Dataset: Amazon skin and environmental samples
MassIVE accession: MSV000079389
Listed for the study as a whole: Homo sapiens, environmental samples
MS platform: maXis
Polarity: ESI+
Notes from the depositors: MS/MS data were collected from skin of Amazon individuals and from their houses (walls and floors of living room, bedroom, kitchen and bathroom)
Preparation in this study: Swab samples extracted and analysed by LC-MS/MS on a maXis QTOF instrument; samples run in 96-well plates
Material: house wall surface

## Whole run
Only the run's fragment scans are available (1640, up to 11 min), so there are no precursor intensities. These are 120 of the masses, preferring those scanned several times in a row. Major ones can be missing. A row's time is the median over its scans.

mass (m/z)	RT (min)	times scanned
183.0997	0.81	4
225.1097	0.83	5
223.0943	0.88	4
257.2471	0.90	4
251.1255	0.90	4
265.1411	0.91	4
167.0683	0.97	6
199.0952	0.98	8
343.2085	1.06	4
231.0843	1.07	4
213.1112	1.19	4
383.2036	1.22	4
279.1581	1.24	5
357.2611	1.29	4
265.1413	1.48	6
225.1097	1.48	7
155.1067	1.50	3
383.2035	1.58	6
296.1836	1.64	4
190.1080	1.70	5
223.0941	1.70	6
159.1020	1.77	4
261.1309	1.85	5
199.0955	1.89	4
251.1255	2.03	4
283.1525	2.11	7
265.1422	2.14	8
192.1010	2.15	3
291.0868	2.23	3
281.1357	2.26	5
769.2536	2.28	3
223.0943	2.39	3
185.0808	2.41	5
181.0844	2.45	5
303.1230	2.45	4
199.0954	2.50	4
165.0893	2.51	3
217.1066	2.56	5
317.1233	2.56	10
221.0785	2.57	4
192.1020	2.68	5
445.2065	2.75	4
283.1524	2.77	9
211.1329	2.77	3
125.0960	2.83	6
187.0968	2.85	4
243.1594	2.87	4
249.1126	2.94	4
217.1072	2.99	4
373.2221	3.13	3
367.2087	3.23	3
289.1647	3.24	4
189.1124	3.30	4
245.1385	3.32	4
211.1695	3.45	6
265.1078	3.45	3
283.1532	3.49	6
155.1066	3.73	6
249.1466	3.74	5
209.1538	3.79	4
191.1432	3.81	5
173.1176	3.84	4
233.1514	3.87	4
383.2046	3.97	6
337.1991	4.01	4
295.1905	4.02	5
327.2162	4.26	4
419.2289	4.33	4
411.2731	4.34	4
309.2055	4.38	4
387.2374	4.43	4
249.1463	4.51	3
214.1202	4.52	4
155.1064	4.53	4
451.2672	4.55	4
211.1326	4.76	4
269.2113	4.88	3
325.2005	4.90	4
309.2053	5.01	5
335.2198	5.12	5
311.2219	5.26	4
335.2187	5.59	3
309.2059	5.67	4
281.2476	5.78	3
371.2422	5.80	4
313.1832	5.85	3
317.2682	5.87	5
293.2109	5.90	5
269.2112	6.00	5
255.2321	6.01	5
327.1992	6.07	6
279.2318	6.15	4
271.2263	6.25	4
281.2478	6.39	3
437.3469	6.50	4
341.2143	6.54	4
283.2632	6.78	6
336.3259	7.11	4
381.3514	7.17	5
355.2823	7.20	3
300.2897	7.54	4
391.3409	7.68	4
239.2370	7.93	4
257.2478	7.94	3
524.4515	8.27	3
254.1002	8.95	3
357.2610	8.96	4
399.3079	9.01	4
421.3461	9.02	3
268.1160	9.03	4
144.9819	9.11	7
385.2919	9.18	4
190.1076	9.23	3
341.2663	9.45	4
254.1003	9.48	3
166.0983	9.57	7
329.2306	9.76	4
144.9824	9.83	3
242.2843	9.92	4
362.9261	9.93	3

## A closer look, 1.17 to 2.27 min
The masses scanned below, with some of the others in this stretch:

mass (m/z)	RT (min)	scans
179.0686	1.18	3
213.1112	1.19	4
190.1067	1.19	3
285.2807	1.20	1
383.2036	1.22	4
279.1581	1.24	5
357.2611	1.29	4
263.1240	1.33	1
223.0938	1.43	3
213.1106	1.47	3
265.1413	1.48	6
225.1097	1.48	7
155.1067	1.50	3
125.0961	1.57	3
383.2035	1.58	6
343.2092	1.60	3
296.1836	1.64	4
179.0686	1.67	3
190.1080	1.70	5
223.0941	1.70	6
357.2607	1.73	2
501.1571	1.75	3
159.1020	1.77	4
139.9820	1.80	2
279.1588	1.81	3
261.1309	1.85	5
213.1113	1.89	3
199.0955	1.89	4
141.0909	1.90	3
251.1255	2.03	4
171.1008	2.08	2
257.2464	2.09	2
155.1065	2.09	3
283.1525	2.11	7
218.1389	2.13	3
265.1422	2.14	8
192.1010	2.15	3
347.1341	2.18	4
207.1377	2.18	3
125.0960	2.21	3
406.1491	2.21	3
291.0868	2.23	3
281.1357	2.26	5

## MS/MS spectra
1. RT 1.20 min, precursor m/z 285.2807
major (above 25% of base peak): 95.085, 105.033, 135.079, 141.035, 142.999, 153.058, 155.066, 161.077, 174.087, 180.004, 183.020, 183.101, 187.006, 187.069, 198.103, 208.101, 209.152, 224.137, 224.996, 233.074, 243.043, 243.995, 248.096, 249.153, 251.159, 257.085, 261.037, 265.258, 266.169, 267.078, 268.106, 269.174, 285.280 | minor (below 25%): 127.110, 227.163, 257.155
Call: Ion formula probably C18H37O2+. This scan alone may not settle the call. Much of the strong signal is not assigned to this ion.

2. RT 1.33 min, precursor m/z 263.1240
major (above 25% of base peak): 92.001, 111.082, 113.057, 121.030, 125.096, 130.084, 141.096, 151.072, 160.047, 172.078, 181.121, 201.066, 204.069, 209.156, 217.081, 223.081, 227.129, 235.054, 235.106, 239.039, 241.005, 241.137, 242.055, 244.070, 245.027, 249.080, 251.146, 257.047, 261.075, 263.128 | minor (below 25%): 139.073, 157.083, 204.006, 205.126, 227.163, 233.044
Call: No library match. No formula scored well. Mass differences fit C2H6O to 217.081. Low-mass fragments fit 125.096 C8H13O+, 111.082 C7H11O+.

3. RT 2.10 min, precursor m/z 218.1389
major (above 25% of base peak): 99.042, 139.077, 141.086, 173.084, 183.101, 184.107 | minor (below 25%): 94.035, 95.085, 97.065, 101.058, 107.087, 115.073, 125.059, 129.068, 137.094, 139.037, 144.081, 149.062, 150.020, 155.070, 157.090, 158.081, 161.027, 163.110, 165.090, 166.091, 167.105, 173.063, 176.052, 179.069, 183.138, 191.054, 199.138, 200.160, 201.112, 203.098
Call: The ion is C10H20NO4+. Much of the strong signal is not assigned to this ion.

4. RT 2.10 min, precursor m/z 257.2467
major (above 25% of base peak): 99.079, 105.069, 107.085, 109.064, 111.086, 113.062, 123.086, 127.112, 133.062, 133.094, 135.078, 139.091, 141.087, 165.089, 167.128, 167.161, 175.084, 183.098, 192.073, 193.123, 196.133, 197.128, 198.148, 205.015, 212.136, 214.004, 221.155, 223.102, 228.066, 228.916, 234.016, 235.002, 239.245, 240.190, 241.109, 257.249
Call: Ion formula probably C16H33O2+. This scan alone may not settle the call. Much of the strong signal is not assigned to this ion.

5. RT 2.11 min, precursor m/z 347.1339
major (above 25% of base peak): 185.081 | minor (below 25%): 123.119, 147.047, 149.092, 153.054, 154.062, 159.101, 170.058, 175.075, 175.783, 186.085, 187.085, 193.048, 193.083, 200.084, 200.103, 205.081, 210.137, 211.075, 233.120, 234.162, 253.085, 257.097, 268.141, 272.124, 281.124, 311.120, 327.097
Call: Ion C15H23O9+, likely [M+H]+ of C15H22O9; structure open. Confidence 0.87.
Fragment ions:
  153.054 C8H9O3+
  185.081 C9H13O4+
  211.075 C14H11O2+

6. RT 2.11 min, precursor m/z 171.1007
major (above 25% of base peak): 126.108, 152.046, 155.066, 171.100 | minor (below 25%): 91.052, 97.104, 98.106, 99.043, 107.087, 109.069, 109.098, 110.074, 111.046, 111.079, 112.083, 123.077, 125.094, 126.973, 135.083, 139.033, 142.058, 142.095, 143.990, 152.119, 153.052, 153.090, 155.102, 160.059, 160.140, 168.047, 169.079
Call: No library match. No formula scored well. Mass differences fit H2O to 153.090, CH2O2 to 125.094, C2H4O2 to 111.079.

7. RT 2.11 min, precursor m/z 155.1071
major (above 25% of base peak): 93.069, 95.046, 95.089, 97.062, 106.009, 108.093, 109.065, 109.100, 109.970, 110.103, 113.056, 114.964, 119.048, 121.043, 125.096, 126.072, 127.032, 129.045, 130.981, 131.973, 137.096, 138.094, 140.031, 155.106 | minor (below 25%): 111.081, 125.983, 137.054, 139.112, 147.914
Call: The ion is C9H15O2+. Much of the strong signal is not assigned to this ion.

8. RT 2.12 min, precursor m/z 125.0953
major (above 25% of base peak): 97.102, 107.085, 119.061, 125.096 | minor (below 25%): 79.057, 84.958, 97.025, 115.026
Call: Ion formula probably C8H13O+. This scan alone may not settle the call. Confidence 0.71.
Fragment ions:
  97.102 C7H13+ (loss of CO)
  107.085 C8H11+ (loss of H2O)
  125.096 precursor

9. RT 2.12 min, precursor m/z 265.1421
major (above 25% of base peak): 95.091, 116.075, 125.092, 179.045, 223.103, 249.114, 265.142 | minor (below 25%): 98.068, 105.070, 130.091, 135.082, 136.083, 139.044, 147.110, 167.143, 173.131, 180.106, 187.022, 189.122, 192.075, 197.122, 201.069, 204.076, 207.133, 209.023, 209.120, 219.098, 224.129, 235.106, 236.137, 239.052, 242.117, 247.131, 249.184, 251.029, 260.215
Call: Ion formula probably C15H21O4+. This scan alone may not settle the call. Much of the strong signal is not assigned to this ion.

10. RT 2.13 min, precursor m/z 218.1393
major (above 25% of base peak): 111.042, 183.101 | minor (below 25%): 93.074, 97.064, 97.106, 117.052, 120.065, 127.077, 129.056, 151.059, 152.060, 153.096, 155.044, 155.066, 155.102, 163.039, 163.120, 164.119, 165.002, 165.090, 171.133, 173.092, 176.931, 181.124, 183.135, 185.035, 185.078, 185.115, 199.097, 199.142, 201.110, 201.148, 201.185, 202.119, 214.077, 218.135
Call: The ion is C10H20NO4+.

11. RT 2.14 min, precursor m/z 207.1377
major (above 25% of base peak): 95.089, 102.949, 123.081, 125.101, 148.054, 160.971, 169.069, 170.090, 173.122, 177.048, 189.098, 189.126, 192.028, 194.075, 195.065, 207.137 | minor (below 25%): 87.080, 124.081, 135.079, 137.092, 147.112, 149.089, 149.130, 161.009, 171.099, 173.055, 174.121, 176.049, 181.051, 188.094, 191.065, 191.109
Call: Ion formula probably C13H19O2+. Much of the strong signal is not assigned to this ion.

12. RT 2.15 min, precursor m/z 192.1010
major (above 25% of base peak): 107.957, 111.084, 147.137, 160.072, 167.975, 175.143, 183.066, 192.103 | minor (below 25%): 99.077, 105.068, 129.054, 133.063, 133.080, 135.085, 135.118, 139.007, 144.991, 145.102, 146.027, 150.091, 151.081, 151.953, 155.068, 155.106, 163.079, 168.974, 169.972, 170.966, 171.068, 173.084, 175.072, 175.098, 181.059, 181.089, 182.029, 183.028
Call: Ion formula probably C11H14NO2+. This scan alone may not settle the call. Much of the strong signal is not assigned to this ion.

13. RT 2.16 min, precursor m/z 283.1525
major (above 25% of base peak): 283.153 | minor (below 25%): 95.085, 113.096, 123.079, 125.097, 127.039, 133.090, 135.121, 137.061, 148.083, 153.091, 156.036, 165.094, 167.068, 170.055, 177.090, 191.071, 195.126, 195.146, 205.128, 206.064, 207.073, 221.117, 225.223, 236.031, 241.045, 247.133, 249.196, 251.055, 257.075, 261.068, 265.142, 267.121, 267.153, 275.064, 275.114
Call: Ion formula probably C15H23O5+. This scan alone may not settle the call.

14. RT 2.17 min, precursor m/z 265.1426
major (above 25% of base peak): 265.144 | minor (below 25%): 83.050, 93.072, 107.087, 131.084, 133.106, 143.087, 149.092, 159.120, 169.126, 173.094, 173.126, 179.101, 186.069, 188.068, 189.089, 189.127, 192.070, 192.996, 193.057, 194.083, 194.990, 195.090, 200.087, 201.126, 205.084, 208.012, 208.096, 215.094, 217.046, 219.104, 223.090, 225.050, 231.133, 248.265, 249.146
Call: Ion formula probably C15H21O4+. This scan alone may not settle the call. Much of the strong signal is not assigned to this ion.

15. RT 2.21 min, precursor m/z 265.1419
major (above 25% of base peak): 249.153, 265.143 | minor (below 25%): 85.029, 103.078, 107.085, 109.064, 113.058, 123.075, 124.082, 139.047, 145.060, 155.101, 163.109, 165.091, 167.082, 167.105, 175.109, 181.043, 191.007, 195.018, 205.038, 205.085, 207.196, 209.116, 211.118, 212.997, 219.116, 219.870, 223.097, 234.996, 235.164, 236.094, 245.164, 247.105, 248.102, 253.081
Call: Ion formula probably C15H21O4+. This scan alone may not settle the call. Much of the strong signal is not assigned to this ion.

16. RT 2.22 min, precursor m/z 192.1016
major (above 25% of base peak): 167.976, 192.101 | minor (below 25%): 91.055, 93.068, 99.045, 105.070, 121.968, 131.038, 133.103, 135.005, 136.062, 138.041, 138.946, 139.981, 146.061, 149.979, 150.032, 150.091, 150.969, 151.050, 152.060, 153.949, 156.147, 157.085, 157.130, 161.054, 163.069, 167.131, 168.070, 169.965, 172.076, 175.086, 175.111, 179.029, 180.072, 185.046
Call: Ion formula probably C11H14NO2+. Much of the strong signal is not assigned to this ion.

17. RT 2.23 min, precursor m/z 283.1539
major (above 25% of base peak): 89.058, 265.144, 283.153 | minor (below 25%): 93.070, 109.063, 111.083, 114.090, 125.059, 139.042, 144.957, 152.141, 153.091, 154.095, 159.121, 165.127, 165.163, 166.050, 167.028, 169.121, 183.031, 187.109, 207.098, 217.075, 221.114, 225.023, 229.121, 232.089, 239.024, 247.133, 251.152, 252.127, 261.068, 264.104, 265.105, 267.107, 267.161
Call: Ion C15H23O5+, likely [M+H]+ of C15H22O5; structure open. Much of the strong signal is not assigned to this ion.

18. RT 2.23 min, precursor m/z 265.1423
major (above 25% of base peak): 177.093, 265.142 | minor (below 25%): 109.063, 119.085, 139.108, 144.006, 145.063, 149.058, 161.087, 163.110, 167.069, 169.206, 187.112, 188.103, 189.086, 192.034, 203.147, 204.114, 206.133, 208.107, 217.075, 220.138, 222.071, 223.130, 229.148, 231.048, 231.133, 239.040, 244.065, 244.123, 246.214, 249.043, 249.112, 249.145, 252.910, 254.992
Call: Ion formula probably C15H21O4+. This scan alone may not settle the call. Much of the strong signal is not assigned to this ion.

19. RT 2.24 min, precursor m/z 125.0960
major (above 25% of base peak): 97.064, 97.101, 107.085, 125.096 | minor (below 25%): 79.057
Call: Ion C8H13O+, likely [M+H]+ of C8H12O; structure open. Confidence 0.89.
Structure candidates for C8H12O [M+H]+, most likely first:
  15% 2-ethyl-3-methylcyclopent-2-en-1-one, CCC1=C(C)CCC1=O
  7% 6-methylcyclohexene-1-carbaldehyde, CC1CCCC=C1C=O
  5% 2,4-Dimethyl-2E,4E-hexadienal, CC=C(C)C=C(C)C=O
  73% something else
Fragment ions:
  97.064 C6H9O+ (loss of C2H4)
  97.101 C7H13+ (loss of CO)
  107.085 C8H11+ (loss of H2O)
  125.096 precursor

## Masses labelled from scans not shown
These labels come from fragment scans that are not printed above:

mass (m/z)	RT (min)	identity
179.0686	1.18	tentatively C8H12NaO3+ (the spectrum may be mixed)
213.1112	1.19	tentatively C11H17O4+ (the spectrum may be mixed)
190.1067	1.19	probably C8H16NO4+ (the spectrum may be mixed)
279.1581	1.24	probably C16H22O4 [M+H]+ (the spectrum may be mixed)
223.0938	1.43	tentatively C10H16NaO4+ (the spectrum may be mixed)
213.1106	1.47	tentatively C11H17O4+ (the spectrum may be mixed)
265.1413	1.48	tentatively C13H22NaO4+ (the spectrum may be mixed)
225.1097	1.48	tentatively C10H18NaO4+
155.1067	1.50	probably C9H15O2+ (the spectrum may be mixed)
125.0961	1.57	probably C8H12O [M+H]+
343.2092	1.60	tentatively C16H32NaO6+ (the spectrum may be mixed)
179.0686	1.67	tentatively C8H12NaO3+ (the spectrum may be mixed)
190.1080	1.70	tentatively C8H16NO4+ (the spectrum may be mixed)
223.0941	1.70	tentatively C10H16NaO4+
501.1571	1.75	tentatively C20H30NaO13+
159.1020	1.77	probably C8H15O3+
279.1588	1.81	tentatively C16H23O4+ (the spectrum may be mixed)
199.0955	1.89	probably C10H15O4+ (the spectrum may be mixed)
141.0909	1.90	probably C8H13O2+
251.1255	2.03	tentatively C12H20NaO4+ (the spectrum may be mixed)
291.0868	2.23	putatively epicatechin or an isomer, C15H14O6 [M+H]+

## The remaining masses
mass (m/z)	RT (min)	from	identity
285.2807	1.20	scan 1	tentatively C18H37O2+ (the spectrum may be mixed)
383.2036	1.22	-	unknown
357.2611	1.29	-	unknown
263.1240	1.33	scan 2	unknown
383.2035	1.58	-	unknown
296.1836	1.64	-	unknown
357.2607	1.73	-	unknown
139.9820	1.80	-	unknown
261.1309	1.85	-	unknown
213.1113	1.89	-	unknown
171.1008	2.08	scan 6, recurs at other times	unknown (perhaps background, or a peak's tail)
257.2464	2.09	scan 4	tentatively C16H33O2+ (the spectrum may be mixed)
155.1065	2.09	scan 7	probably C9H15O2+ (the spectrum may be mixed)
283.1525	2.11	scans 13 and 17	probably C15H22O5 [M+H]+ (the spectrum may be mixed)
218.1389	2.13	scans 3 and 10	probably C10H20NO4+ (the spectrum may be mixed)
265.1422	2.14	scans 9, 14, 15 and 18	tentatively C15H21O4+ (the spectrum may be mixed)
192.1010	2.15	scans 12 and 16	tentatively C11H14NO2+ (the spectrum may be mixed)
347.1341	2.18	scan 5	probably C15H22O9 [M+H]+
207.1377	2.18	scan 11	tentatively C13H19O2+ (the spectrum may be mixed)
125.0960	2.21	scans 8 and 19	probably C8H12O [M+H]+
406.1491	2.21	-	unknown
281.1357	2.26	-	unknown